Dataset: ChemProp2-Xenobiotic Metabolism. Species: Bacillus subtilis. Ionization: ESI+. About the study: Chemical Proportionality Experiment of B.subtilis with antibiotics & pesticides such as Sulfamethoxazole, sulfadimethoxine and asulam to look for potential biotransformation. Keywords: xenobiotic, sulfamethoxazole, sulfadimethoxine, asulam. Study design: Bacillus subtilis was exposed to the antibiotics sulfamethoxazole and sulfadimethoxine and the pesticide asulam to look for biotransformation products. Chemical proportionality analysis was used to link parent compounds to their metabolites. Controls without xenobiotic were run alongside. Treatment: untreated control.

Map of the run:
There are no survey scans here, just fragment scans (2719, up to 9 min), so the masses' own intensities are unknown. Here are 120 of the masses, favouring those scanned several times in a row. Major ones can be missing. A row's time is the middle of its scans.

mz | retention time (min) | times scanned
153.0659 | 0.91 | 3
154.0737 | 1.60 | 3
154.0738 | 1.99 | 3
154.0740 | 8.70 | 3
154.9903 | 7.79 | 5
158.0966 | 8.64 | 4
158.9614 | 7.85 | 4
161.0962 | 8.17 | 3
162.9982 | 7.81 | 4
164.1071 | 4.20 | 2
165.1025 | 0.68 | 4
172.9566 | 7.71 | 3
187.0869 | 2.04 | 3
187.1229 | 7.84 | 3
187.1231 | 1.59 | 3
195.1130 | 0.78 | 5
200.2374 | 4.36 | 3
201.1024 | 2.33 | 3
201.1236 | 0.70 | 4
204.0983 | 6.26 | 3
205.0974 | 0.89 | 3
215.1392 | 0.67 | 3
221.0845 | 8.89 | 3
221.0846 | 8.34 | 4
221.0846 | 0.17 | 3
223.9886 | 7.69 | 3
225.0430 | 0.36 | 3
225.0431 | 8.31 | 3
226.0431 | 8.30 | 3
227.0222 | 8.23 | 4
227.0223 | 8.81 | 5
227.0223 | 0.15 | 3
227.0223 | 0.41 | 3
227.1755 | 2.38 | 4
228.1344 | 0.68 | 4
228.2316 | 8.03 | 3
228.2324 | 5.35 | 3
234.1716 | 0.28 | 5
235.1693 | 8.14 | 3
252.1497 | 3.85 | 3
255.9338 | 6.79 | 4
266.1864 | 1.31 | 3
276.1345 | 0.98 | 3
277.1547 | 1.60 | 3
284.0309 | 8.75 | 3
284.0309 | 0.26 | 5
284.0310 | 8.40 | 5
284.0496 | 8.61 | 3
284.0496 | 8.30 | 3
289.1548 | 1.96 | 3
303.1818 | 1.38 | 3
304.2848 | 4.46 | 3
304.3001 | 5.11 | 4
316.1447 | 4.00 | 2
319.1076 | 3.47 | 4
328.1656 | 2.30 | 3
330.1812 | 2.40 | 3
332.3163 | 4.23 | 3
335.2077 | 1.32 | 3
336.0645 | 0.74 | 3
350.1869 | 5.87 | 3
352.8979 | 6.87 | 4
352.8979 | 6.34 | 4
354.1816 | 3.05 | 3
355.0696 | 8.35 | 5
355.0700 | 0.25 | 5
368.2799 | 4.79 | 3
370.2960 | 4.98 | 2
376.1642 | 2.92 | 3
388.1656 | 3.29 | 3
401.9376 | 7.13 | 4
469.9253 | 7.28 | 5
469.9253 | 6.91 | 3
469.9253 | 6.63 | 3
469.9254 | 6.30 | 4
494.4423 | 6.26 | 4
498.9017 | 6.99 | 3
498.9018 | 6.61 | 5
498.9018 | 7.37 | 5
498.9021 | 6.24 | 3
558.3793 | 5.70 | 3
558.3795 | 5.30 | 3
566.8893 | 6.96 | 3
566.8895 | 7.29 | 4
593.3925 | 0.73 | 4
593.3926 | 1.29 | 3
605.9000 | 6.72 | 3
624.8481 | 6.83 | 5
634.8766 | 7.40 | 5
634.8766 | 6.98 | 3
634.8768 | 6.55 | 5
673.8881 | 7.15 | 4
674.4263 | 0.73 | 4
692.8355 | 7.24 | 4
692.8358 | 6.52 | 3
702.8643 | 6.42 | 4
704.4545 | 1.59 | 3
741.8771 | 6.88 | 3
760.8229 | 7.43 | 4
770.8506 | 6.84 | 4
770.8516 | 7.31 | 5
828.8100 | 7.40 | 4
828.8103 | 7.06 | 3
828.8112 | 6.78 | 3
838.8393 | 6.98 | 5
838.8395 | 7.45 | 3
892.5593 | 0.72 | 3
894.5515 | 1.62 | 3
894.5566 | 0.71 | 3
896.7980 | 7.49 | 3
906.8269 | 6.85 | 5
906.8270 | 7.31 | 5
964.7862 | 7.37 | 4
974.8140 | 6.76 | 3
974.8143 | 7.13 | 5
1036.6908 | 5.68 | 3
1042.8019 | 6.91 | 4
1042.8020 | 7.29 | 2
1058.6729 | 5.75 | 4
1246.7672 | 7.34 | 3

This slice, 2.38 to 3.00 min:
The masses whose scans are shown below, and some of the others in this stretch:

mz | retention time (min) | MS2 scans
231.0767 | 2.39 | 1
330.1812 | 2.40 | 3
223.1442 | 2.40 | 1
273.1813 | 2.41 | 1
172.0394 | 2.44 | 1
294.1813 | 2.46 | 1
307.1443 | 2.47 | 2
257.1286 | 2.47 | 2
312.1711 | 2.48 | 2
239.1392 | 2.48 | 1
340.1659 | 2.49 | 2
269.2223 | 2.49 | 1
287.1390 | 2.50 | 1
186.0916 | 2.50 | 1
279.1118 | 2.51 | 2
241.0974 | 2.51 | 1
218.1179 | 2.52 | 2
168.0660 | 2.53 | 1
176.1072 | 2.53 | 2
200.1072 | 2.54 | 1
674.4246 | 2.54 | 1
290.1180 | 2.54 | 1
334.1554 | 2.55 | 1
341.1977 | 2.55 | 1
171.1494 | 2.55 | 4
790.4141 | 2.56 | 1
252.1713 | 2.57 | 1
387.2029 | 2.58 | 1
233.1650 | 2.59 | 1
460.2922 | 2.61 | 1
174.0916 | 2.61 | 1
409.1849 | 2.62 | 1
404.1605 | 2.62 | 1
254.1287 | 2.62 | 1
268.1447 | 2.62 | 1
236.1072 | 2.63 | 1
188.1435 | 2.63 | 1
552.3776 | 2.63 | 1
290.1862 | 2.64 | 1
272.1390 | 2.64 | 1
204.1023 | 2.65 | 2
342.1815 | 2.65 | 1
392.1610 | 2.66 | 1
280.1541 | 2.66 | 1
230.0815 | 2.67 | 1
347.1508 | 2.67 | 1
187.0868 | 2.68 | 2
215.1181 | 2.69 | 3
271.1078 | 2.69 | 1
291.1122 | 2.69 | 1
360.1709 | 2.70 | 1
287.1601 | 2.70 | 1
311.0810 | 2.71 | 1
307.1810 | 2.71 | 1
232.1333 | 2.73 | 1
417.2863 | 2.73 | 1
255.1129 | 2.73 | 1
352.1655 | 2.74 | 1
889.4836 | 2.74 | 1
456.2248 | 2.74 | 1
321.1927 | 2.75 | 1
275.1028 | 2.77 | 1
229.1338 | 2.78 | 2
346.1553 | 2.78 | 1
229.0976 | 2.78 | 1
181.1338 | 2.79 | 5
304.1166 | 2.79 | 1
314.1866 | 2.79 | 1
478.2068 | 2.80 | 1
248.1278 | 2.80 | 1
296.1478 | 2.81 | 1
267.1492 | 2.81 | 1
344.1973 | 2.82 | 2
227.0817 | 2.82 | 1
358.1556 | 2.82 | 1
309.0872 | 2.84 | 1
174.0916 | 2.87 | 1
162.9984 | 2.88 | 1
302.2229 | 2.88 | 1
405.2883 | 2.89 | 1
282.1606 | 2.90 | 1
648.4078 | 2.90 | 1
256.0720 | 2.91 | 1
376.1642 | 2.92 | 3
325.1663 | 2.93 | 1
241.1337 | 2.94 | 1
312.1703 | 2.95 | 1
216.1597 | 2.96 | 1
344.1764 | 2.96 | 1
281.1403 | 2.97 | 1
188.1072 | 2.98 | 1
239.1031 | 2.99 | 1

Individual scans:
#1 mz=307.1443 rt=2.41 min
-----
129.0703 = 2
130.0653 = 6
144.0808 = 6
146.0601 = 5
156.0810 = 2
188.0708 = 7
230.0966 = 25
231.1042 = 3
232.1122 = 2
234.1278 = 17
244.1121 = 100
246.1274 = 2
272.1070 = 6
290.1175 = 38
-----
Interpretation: [M+H]+ of C19H18N2O2, probably O=C(O)C1Cc2c([nH]c3ccccc23)C(Cc2ccccc2)N1. Estimated probability 0.70.
Annotated peaks: 290.1175 C19H16NO2+ loss of NH3 | 272.1070 C19H14NO+ loss of H2O + NH3 | 244.1121 C18H14N+ loss of CH5NO2 | 234.1278 C17H16N+ loss of C2H3NO2 | 230.0966 C17H12N+ loss of C2H7NO2 | 188.0708 C11H10NO2+ | 146.0601 C9H8NO+ | 144.0808 C10H10N+ | 130.0653 C9H8N+ indolylmethyl (quinolinium)
Ranked candidates for C19H18N2O2 [M+H]+: O=C(O)C1Cc2c([nH]c3ccccc23)C(Cc2ccccc2)N1, p=70% | other, p=30%

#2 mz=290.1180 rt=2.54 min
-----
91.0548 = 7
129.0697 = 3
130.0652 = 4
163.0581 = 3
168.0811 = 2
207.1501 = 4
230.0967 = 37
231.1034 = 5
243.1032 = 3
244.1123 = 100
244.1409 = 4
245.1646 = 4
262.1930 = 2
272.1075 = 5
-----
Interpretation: Elutes with scan 1, and the two masses fit one molecule, C19H18N2O2, as [M+H]+ there and [M+H-NH3]+ here. That would make the ion C19H16NO2+.
Annotated peaks: 272.1075 C19H14NO+ loss of H2O | 244.1123 C18H14N+ loss of CH2O2 | 230.0967 C17H12N+ loss of C2H4O2 | 130.0652 C9H8N+ | 91.0548 C7H7+

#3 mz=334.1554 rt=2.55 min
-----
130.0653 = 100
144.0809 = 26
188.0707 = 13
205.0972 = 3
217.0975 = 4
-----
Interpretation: Level 2: C20H19N3O2 | [M+H]+ | O=C(O)C(Cc1c[nH]c2ccccc12)NCc1c[nH]c2ccccc12 Isomers are not excluded.
Annotated peaks: 217.0975 C12H13N2O2+ | 205.0972 C11H13N2O2+ | 188.0707 C11H10NO2+ (piece *C(Cc1c[nH]c2ccccc12)C(=O)O) | 144.0809 C10H10N+ | 130.0653 C9H8N+ indolylmethyl (quinolinium)

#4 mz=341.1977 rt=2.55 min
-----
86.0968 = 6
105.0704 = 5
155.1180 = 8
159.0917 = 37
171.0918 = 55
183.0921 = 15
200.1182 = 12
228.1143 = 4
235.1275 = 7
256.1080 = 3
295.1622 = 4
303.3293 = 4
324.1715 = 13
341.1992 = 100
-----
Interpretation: Ion C19H25N4O2+, likely [M+H]+ of C19H24N4O2; structure open. Estimated probability 0.84.
Annotated peaks: 341.1992 C19H25N4O2+ (precursor) | 324.1715 C19H22N3O2+ loss of NH3 | 256.1080 C14H14N3O2+ loss of C5H11N | 228.1143 C13H14N3O+ | 200.1182 C12H14N3+ | 183.0921 C12H11N2+ | 171.0918 C11H11N2+ | 159.0917 C10H11N2+ | 155.1180 C8H15N2O+ | 105.0704 C8H9+ | 86.0968 C5H12N+

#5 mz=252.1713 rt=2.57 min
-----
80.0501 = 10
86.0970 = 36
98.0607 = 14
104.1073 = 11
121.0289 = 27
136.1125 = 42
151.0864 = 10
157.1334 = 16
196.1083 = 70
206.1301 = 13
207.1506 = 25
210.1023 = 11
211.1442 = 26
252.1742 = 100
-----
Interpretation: Mass differences fit CH3NO to 207.1506, C2H6O to 206.1301, C4H8 to 196.1083. Small ions: 157.1334 C8H17N2O+, 136.1125 C9H14N+, 104.1073 C5H14NO+, 98.0607 C5H8NO+, 86.0970 C5H12N+, 80.0501 C5H6N+. Candidate ion formulas, none certain: C13H22N3O2+, score 0.46.

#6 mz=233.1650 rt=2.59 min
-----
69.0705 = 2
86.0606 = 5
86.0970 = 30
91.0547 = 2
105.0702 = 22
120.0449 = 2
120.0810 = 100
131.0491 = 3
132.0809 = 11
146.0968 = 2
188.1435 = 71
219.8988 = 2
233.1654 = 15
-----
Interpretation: The ion is C14H21N2O+. Estimated probability 0.99. Likely class: Carboxylic acids and derivatives.
Annotated peaks: 233.1654 C14H21N2O+ (precursor) | 188.1435 C13H18N+ loss of CH3NO | 132.0809 C9H10N+ | 120.0810 C8H10N+ | 105.0702 C8H9+ | 86.0970 C5H12N+ | 86.0606 C4H8NO+

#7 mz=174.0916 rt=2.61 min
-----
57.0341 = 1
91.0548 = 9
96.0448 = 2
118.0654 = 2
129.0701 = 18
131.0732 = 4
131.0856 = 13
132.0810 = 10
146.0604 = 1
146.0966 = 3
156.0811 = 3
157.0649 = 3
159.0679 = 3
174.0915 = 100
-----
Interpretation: The ion is C11H12NO+. Estimated probability 1.00.
Annotated peaks: 174.0915 C11H12NO+ (precursor) | 159.0679 C10H9NO+• | 157.0649 C11H9O+ loss of NH3 | 156.0811 C11H10N+ loss of H2O | 146.0966 C10H12N+ loss of CO | 146.0604 C9H8NO+ loss of C2H4 | 132.0810 C9H10N+ loss of C2H2O | 131.0856 C10H11+ loss of HNCO | 129.0701 C10H9+ loss of CH3NO | 118.0654 C8H8N+ loss of C3H4O | 96.0448 C5H6NO+ loss of C6H6 | 91.0548 C7H7+ loss of C4H5NO | 57.0341 C3H5O+

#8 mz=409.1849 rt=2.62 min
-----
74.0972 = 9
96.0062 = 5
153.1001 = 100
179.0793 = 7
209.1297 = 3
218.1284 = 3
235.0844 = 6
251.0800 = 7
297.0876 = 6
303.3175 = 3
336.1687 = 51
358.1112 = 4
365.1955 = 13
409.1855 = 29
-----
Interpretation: Ion C20H26N4NaO4+, likely [M+Na]+ of C20H26N4O4; structure open. Estimated probability 0.97.
Annotated peaks: 409.1855 C20H26N4NaO4+ (precursor) | 365.1955 C19H26N4NaO2+ loss of CO2 | 336.1687 C18H23N3NaO2+ loss of C2H3NO2 | 297.0876 C16H13N2O4+ | 251.0800 C13H12N2NaO2+ | 235.0844 C13H12N2NaO+ | 179.0793 C7H12N2NaO2+ | 153.1001 C6H14N2NaO+ | 96.0062 C2H3NNaO2+ | 74.0972 C4H12N+

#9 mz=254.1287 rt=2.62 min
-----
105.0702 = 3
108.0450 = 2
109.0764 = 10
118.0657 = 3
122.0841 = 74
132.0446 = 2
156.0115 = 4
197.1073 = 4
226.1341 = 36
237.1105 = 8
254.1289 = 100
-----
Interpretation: Best ion formula, uncertain: C15H16N3O+. Estimated probability 0.50.
Annotated peaks: 254.1289 C15H16N3O+ (precursor) | 226.1341 C14H16N3+ loss of CO | 197.1073 C13H13N2+ loss of C2H3NO | 122.0841 C7H10N2+• | 118.0657 C8H8N+ | 109.0764 C6H9N2+

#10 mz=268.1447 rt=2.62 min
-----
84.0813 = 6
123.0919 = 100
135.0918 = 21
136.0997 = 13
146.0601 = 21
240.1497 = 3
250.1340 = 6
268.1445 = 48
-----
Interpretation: Ion C16H18N3O+, likely [M+H]+ of C16H17N3O; structure open. Estimated probability 0.80.
Annotated peaks: 268.1445 C16H18N3O+ (precursor) | 250.1340 C16H16N3+ loss of H2O | 146.0601 C9H8NO+ | 136.0997 C8H12N2+• | 135.0918 C8H11N2+ | 123.0919 C7H11N2+ | 84.0813 C5H10N+

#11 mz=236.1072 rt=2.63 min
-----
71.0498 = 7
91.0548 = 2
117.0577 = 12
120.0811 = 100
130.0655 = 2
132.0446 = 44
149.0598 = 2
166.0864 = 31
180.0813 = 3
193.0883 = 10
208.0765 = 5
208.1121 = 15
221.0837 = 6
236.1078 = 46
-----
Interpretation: The ion is C16H14NO+. Estimated probability 0.94.
Annotated peaks: 236.1078 C16H14NO+ (precursor) | 208.1121 C15H14N+ loss of CO | 208.0765 C14H10NO+ loss of C2H4 | 132.0446 C8H6NO+ | 120.0811 C8H10N+ | 117.0577 C8H7N+• | 71.0498 C4H7O+

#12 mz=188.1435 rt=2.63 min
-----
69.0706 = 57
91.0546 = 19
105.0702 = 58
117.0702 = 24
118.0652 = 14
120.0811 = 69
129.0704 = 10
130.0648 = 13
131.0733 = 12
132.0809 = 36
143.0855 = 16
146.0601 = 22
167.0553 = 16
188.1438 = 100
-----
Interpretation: The ion is C13H18N+. Estimated probability 0.99.
Annotated peaks: 188.1438 C13H18N+ (precursor) | 143.0855 C11H11+ loss of C2H7N | 132.0809 C9H10N+ loss of C4H8 | 131.0733 C9H9N+• | 130.0648 C9H8N+ loss of C4H10 | 129.0704 C10H9+ loss of C3H9N | 120.0811 C8H10N+ loss of C5H8 | 118.0652 C8H8N+ loss of C5H10 | 117.0702 C9H9+ loss of C4H9N | 105.0702 C8H9+ loss of C5H9N | 91.0546 C7H7+ loss of C6H11N | 69.0706 C5H9+

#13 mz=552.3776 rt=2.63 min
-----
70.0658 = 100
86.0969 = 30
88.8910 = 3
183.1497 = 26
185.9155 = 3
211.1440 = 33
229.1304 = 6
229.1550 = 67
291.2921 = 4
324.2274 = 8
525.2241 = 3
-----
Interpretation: Ion C28H50N5O6+, likely [M+H]+ of C28H49N5O6; structure open. Estimated probability 0.99. Likely class: Carboxylic acids and derivatives.
Annotated peaks: 229.1550 C11H21N2O3+ | 229.1304 C9H17N4O3+ | 211.1440 C11H19N2O2+ | 183.1497 C10H19N2O+ | 86.0969 C5H12N+ | 70.0658 C4H8N+
Ranked candidates for C28H49N5O6 [M+H]+: CC(C)CC(N)C(=O)N1CCCC1C(=O)NC(CC(C)C)C(=O)N1CCCC1C(=O)NC(CC(C)C)C(=O)O, p=22% | CCC(C)C(N)C(=O)N1CCCC1C(=O)NC(C(=O)N1CCCC1C(=O)NC(C(=O)O)C(C)CC)C(C)CC (in silico), p=14% | other, p=64%

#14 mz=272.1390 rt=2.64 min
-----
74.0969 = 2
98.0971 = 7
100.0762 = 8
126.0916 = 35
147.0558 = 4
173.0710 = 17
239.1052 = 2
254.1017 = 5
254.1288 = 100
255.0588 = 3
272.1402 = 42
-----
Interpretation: Best ion formula, uncertain: C15H18N3O2+. Estimated probability 0.71.
Annotated peaks: 272.1402 C15H18N3O2+ (precursor) | 254.1288 C15H16N3O+ loss of H2O | 173.0710 C10H9N2O+ loss of C5H9NO | 126.0916 C7H12NO+ | 100.0762 C5H10NO+ | 98.0971 C6H12N+
Ranked candidates for C15H17N3O2 [M+H]+: CC(c1nc2ccccc2c(=O)[nH]1)N1CCCCC1=O (in silico), p=11% | other, p=89%

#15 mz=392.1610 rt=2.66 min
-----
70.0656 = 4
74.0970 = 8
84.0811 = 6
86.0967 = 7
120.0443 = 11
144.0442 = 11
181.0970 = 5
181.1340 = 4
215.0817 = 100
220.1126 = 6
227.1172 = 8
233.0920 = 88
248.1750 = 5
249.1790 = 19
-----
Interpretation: Candidate ion formulas, none certain: C22H22N3O4+, score 0.56. Top candidate: [M+H]+ of C22H21N3O4. Under C22H22N3O4+: peaks explained: 233.0920 C12H13N2O3+, 220.1126 C16H14N+, 215.0817 C12H11N2O2+, 181.0970 C9H13N2O2+, 144.0442 C9H6NO+, 120.0443 C7H6NO+, 86.0967 C5H12N+, 84.0811 C5H10N+, 74.0970 C4H12N+, 70.0656 C4H8N+.

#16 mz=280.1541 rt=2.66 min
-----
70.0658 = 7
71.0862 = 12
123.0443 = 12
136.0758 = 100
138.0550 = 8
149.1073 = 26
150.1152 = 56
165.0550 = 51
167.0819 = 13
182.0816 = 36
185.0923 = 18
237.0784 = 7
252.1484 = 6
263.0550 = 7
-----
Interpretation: The ion is C15H22NO4+. Estimated probability 1.00. Likely class: Carboxylic acids and derivatives.
Annotated peaks: 182.0816 C9H12NO3+ loss of C6H10O | 165.0550 C9H9O3+ | 138.0550 C7H8NO2+ | 136.0758 C8H10NO+ | 123.0443 C7H7O2+ | 71.0862 C5H11+ | 70.0658 C4H8N+

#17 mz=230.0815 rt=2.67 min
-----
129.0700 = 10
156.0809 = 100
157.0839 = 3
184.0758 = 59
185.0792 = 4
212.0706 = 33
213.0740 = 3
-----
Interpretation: Level 4: C13H11NO3 | [M+H]+.
Annotated peaks: 212.0706 C13H10NO2+ loss of H2O | 184.0758 C12H10NO+ loss of CH2O2 | 156.0809 C11H10N+ loss of C2H2O3 | 129.0700 C10H9+

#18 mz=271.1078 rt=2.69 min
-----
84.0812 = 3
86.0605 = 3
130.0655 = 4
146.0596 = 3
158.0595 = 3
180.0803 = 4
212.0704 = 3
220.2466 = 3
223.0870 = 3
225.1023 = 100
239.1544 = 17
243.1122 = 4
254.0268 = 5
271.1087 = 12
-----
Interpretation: The ion is C15H15N2O3+. Estimated probability 0.99.
Annotated peaks: 271.1087 C15H15N2O3+ (precursor) | 225.1023 C14H13N2O+ loss of CH2O2
Ranked candidates for C15H14N2O3 [M+H]+: 2-(but-2-ynoylamino)-3-(1H-indol-3-yl)propanoic acid, CC#CC(=O)NC(Cc1c[nH]c2ccccc12)C(=O)O, p=16% | other, p=84%

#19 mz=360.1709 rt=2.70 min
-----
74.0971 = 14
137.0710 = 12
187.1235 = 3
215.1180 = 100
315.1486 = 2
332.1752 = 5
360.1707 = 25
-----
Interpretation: Ion C22H22N3O2+, likely [M+H]+ of C22H21N3O2; structure open. Estimated probability 0.81.
Annotated peaks: 360.1707 C22H22N3O2+ (precursor) | 215.1180 C13H15N2O+ | 137.0710 C7H9N2O+ | 74.0971 C4H12N+

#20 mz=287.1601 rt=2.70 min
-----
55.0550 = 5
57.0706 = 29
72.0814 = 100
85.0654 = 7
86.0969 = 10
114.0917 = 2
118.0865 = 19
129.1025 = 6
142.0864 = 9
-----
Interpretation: Ion C13H23N2O5+, likely [M+H]+ of C13H22N2O5; structure open. Estimated probability 0.99. Likely class: Carboxylic acids and derivatives.
Annotated peaks: 142.0864 C7H12NO2+ | 129.1025 C6H13N2O+ | 118.0865 C5H12NO2+ | 86.0969 C5H12N+ | 85.0654 C5H9O+ | 72.0814 C4H10N+ | 57.0706 C4H9+ | 55.0550 C4H7+

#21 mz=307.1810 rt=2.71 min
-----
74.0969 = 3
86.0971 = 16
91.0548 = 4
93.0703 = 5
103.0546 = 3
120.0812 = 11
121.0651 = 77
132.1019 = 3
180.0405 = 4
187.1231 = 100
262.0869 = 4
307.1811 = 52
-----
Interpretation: The ion is C20H23N2O+. Estimated probability 0.99.
Annotated peaks: 307.1811 C20H23N2O+ (precursor) | 187.1231 C12H15N2+ | 121.0651 C8H9O+ | 120.0812 C8H10N+ | 93.0703 C7H9+ | 86.0971 C5H12N+

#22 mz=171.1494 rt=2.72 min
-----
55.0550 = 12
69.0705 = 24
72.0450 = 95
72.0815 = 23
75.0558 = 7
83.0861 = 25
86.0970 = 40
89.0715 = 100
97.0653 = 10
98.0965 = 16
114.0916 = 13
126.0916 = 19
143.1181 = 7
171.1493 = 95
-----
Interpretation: Ion C9H19N2O+, likely [M+H]+ of C9H18N2O; structure open. Estimated probability 0.93.
Annotated peaks: 171.1493 C9H19N2O+ (precursor) | 143.1181 C7H15N2O+ loss of C2H4 | 126.0916 C7H12NO+ loss of C2H7N | 114.0916 C6H12NO+ loss of C3H7N | 98.0965 C6H12N+ loss of C3H7NO | 97.0653 C6H9O+ loss of C3H10N2 | 89.0715 C3H9N2O+ loss of C6H10 | 86.0970 C5H12N+ loss of C4H7NO | 83.0861 C6H11+ loss of C3H8N2O | 75.0558 C2H7N2O+ loss of C7H12 | 72.0815 C4H10N+ loss of C5H9NO | 72.0450 C3H6NO+ loss of C6H13N | 69.0705 C5H9+ | 55.0550 C4H7+
Ranked candidates for C9H18N2O [M+H]+: 3-Cyclohexyl-1,1-dimethylurea, CN(C)C(=O)NC1CCCCC1, p=23% | other, p=77%

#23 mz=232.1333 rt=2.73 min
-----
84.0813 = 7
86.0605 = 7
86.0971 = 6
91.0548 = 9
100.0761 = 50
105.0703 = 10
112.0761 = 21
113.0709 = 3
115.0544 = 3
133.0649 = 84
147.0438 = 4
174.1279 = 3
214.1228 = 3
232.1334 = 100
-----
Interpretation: Ion C14H18NO2+, likely [M+H]+ of C14H17NO2; structure open. Estimated probability 0.86.
Annotated peaks: 232.1334 C14H18NO2+ (precursor) | 214.1228 C14H16NO+ loss of H2O | 147.0438 C9H7O2+ loss of C5H11N | 133.0649 C9H9O+ loss of C5H9NO | 112.0761 C6H10NO+ | 105.0703 C8H9+ | 100.0761 C5H10NO+ | 91.0548 C7H7+ | 86.0971 C5H12N+ | 86.0605 C4H8NO+ | 84.0813 C5H10N+
Ranked candidates for C14H17NO2 [M+H]+: CC(C)=CC(=O)NC1c2ccccc2CC1O, p=7% | CC=C(C)C(=O)NC1c2ccccc2CC1O, p=6% | O=C(NC1c2ccccc2CC1O)C1CCC1, p=5% | CC1(C(=O)NC2c3ccccc3CC2O)CC1, p=4% | other, p=78%

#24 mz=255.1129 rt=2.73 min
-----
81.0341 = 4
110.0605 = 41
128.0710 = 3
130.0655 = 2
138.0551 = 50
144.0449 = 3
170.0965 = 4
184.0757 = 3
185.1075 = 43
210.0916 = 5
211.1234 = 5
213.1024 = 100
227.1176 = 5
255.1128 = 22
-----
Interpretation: The ion is C15H15N2O2+. Estimated probability 0.99.
Annotated peaks: 255.1128 C15H15N2O2+ (precursor) | 227.1176 C14H15N2O+ loss of CO | 213.1024 C13H13N2O+ loss of C2H2O | 211.1234 C14H15N2+ loss of CO2 | 210.0916 C14H12NO+ loss of CH3NO | 185.1075 C12H13N2+ loss of C3H2O2 | 170.0965 C12H12N+ loss of C3H3NO2 | 138.0551 C7H8NO2+ | 110.0605 C6H8NO+ | 81.0341 C5H5O+
Ranked candidates for C15H14N2O2 [M+H]+: 3-[2-(1H-indol-3-yl)-2-oxoethylidene]piperidin-2-one, O=C1NCCCC1=CC(=O)c1c[nH]c2ccccc12, p=25% | other, p=75%

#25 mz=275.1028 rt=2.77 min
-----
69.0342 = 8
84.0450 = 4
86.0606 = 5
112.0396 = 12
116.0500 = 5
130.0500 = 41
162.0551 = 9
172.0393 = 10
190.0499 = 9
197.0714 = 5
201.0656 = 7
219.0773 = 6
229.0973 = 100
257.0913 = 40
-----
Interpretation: Ion C14H15N2O4+, likely [M+H]+ of C14H14N2O4; structure open. Estimated probability 0.97.
Annotated peaks: 229.0973 C13H13N2O2+ loss of CH2O2 | 219.0773 C11H11N2O3+ loss of C3H4O | 201.0656 C11H9N2O2+ loss of C3H6O2 | 197.0714 C12H9N2O+ loss of C2H6O3 | 190.0499 C10H8NO3+ loss of C4H7NO | 172.0393 C10H6NO2+ | 162.0551 C9H8NO2+ | 130.0500 C5H8NO3+ | 116.0500 C8H6N+ | 112.0396 C5H6NO2+ | 86.0606 C4H8NO+ | 69.0342 C4H5O+

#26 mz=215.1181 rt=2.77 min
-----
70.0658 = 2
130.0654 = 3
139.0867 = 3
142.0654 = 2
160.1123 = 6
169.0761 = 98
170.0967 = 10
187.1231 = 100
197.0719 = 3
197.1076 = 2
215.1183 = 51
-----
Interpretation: The ion is C13H15N2O+. Estimated probability 0.98.
Annotated peaks: 215.1183 C13H15N2O+ (precursor) | 187.1231 C12H15N2+ loss of CO | 170.0967 C12H12N+ loss of CH3NO | 169.0761 C11H9N2+ loss of C2H6O | 160.1123 C11H14N+ loss of C2HNO

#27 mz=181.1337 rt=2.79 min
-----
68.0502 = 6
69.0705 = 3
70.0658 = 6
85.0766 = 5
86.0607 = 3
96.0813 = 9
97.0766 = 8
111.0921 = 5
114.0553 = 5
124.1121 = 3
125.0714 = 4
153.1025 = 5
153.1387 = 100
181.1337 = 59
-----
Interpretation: The ion is C10H17N2O+. Estimated probability 1.00. Likely class: Carboxylic acids and derivatives.
Annotated peaks: 181.1337 C10H17N2O+ (precursor) | 153.1387 C9H17N2+ loss of CO | 153.1025 C8H13N2O+ loss of C2H4 | 111.0921 C6H11N2+ loss of C4H6O | 97.0766 C5H9N2+ loss of C5H8O | 96.0813 C6H10N+ loss of C4H7NO | 85.0766 C4H9N2+ loss of C6H8O | 70.0658 C4H8N+ | 68.0502 C4H6N+

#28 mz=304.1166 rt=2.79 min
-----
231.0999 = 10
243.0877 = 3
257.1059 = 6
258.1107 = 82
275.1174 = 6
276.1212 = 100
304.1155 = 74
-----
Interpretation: Best ion formula, uncertain: C19H15N2O2+. What was isolated is the M+1 isotope of that ion.

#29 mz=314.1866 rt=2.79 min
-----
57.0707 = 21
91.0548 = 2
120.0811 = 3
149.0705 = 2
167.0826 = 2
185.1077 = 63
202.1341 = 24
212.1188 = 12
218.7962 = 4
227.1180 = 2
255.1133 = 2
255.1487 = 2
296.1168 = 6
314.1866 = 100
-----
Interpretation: The ion is C18H24N3O2+. Estimated probability 0.99.
Annotated peaks: 314.1866 C18H24N3O2+ (precursor) | 212.1188 C13H14N3+ | 202.1341 C12H16N3+ | 185.1077 C12H13N2+ | 120.0811 C8H10N+ | 57.0707 C4H9+

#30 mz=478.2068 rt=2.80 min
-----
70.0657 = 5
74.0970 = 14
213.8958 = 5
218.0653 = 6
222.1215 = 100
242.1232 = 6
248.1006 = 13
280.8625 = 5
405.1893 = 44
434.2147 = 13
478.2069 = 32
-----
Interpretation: Small ions: 74.0970 C4H12N+, 70.0657 C4H8N+.

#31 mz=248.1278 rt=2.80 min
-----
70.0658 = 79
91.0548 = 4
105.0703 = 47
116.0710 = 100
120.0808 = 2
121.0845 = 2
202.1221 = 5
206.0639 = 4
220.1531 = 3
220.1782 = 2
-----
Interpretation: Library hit: O=C(O)C1CCCN1C(=O)CCc1ccccc1; C14H17NO3; [M+H]+.
Annotated peaks: 116.0710 C5H10NO2+ (piece *N1CCCC1C(=O)O) | 105.0703 C8H9+ (piece *CCc1ccccc1) | 91.0548 C7H7+ benzyl/tropylium | 70.0658 C4H8N+ pyrrolinium (proline/pyrrolidine immonium)

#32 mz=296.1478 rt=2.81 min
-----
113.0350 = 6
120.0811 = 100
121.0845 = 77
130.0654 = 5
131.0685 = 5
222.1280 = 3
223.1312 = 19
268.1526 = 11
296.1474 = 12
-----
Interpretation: Best ion formula, uncertain: C18H19N2O2+. What was isolated is the M+1 isotope of that ion.

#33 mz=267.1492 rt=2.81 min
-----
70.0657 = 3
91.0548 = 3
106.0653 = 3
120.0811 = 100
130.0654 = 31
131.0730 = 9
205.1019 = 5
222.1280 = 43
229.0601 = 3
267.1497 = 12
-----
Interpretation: The ion is C17H19N2O+. Estimated probability 0.99.
Annotated peaks: 267.1497 C17H19N2O+ (precursor) | 222.1280 C16H16N+ loss of CH3NO | 205.1019 C16H13+ loss of CH6N2O | 130.0654 C9H8N+ | 120.0811 C8H10N+

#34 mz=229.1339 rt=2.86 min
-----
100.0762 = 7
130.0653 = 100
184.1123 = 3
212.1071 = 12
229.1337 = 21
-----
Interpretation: The ion is C14H17N2O+. Estimated probability 1.00. Likely class: Indoles and derivatives.
Annotated peaks: 229.1337 C14H17N2O+ (precursor) | 212.1071 C14H14NO+ loss of NH3 | 130.0653 C9H8N+ loss of C5H9NO | 100.0762 C5H10NO+

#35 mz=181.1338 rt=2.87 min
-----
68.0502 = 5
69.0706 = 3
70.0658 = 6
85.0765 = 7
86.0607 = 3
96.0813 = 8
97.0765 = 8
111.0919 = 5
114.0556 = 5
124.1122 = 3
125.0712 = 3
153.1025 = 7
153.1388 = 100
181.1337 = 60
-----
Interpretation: The ion is C10H17N2O+. Estimated probability 1.00. Likely class: Carboxylic acids and derivatives.
Annotated peaks: 181.1337 C10H17N2O+ (precursor) | 153.1388 C9H17N2+ loss of CO | 153.1025 C8H13N2O+ loss of C2H4 | 111.0919 C6H11N2+ loss of C4H6O | 97.0765 C5H9N2+ loss of C5H8O | 96.0813 C6H10N+ loss of C4H7NO | 85.0765 C4H9N2+ loss of C6H8O | 70.0658 C4H8N+ | 68.0502 C4H6N+

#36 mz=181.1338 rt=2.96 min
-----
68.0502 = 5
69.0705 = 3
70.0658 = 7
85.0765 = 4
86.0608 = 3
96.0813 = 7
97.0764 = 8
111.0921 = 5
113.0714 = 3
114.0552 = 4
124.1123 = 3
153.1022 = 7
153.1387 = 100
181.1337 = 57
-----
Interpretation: The ion is C10H17N2O+. Estimated probability 1.00. Likely class: Carboxylic acids and derivatives.
Annotated peaks: 181.1337 C10H17N2O+ (precursor) | 153.1387 C9H17N2+ loss of CO | 153.1022 C8H13N2O+ loss of C2H4 | 111.0921 C6H11N2+ loss of C4H6O | 97.0764 C5H9N2+ loss of C5H8O | 96.0813 C6H10N+ loss of C4H7NO | 85.0765 C4H9N2+ loss of C6H8O | 70.0658 C4H8N+ | 68.0502 C4H6N+

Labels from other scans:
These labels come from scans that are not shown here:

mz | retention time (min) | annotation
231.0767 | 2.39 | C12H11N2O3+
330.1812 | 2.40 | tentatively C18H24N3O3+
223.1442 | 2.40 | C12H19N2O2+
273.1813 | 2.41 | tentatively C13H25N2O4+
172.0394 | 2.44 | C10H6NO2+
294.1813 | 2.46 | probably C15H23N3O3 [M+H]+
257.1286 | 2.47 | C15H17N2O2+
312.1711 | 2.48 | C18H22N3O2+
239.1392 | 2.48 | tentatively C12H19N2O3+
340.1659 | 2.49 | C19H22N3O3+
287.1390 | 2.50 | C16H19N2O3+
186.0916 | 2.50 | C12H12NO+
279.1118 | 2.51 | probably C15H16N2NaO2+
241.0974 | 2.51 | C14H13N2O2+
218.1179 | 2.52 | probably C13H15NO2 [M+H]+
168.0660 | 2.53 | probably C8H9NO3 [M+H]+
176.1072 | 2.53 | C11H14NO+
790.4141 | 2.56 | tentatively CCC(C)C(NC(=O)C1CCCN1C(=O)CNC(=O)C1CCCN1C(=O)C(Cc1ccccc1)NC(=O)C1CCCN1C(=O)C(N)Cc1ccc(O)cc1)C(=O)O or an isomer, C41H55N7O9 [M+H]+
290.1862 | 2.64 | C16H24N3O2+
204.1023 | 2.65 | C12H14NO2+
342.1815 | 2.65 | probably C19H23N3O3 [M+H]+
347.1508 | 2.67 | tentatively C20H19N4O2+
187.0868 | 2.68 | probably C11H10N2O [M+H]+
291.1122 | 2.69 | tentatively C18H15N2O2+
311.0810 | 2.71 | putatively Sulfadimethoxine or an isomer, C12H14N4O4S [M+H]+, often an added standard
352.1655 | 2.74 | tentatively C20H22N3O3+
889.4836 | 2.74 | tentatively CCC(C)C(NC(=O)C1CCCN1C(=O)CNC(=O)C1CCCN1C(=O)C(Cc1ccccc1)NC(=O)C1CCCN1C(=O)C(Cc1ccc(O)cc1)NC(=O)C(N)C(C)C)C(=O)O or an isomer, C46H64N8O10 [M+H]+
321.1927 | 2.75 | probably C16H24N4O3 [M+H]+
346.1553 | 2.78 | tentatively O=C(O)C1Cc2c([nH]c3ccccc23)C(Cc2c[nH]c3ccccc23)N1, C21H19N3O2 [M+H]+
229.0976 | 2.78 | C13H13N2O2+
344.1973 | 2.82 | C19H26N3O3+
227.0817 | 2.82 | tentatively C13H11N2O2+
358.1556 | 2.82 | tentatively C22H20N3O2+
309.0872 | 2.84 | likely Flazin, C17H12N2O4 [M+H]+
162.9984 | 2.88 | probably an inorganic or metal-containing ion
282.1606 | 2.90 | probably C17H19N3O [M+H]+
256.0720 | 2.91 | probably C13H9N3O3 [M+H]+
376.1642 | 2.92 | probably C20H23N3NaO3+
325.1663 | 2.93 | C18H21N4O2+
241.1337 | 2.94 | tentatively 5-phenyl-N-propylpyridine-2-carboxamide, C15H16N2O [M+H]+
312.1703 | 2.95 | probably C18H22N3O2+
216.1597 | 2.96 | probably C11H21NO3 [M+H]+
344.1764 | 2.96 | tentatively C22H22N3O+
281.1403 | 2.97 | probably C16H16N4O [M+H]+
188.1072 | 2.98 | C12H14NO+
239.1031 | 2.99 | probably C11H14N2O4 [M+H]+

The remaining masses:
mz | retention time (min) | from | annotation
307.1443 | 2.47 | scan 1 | likely O=C(O)C1Cc2c([nH]c3ccccc23)C(Cc2ccccc2)N1, C19H18N2O2 [M+H]+
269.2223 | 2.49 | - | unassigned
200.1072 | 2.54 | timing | probably [M+H-H2O]+ of the molecule that gives 218.1179 (C13H15NO2)
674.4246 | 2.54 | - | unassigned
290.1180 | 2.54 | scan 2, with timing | probably [M+H-NH3]+ of the molecule that gives 307.1443 (likely O=C(O)C1Cc2c([nH]c3ccccc23)C(Cc2ccccc2)N1)
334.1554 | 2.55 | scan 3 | putatively O=C(O)C(Cc1c[nH]c2ccccc12)NCc1c[nH]c2ccccc12, C20H19N3O2 [M+H]+
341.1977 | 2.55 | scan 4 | probably C19H24N4O2 [M+H]+
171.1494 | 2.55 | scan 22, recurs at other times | probably C9H18N2O [M+H]+ (perhaps background, or a peak's tail)
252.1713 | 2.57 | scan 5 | unassigned
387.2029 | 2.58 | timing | probably [M+H]+ of the molecule that gives 409.1849 (C20H26N4O4)
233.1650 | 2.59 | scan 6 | C14H21N2O+
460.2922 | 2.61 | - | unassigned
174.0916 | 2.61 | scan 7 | C11H12NO+
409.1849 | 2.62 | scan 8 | probably C20H26N4O4 [M+Na]+
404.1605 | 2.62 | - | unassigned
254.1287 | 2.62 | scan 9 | tentatively C15H16N3O+
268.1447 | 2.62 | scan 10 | probably C16H17N3O [M+H]+
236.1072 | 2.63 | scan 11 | C16H14NO+
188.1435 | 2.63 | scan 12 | C13H18N+
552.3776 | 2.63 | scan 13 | probably C28H49N5O6 [M+H]+
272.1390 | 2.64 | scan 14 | tentatively C15H18N3O2+
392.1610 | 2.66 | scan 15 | unassigned
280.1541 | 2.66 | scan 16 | C15H22NO4+
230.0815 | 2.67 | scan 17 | probably C13H11NO3 [M+H]+
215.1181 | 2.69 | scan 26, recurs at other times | C13H15N2O+ (perhaps background, or a peak's tail)
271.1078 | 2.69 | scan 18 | C15H15N2O3+
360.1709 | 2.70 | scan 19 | probably C22H21N3O2 [M+H]+
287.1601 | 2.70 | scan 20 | probably C13H22N2O5 [M+H]+
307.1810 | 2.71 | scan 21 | C20H23N2O+
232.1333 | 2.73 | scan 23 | probably C14H17NO2 [M+H]+
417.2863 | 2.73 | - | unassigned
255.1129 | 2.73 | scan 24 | C15H15N2O2+
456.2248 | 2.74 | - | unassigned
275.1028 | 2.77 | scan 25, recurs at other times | probably C14H14N2O4 [M+H]+ (perhaps background, or a peak's tail)
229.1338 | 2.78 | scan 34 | C14H17N2O+
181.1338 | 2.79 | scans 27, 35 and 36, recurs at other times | C10H17N2O+ (perhaps background, or a peak's tail)
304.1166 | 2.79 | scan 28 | perhaps an isotope peak of C19H15N2O2+
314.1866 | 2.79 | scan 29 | C18H24N3O2+
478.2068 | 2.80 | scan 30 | unassigned
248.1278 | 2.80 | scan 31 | putatively O=C(O)C1CCCN1C(=O)CCc1ccccc1, C14H17NO3 [M+H]+
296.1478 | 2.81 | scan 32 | perhaps an isotope peak of C18H19N2O2+
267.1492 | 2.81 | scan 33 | C17H19N2O+
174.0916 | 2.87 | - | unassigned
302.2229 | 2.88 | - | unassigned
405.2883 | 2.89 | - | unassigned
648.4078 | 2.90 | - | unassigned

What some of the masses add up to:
- At 2.47 min, 2 masses probably come from one molecule, likely O=C(O)C1Cc2c([nH]c3ccccc23)C(Cc2ccccc2)N1 (C19H18N2O2): 307.1443 [M+H]+ and 290.1180 [M+H-NH3]+.
- At 2.52 min, 2 masses probably come from one molecule, C13H15NO2: 218.1179 [M+H]+ and 200.1072 [M+H-H2O]+.
- At 2.62 min, 2 masses probably come from one molecule, C20H26N4O4: 409.1849 [M+Na]+ and 387.2029 [M+H]+.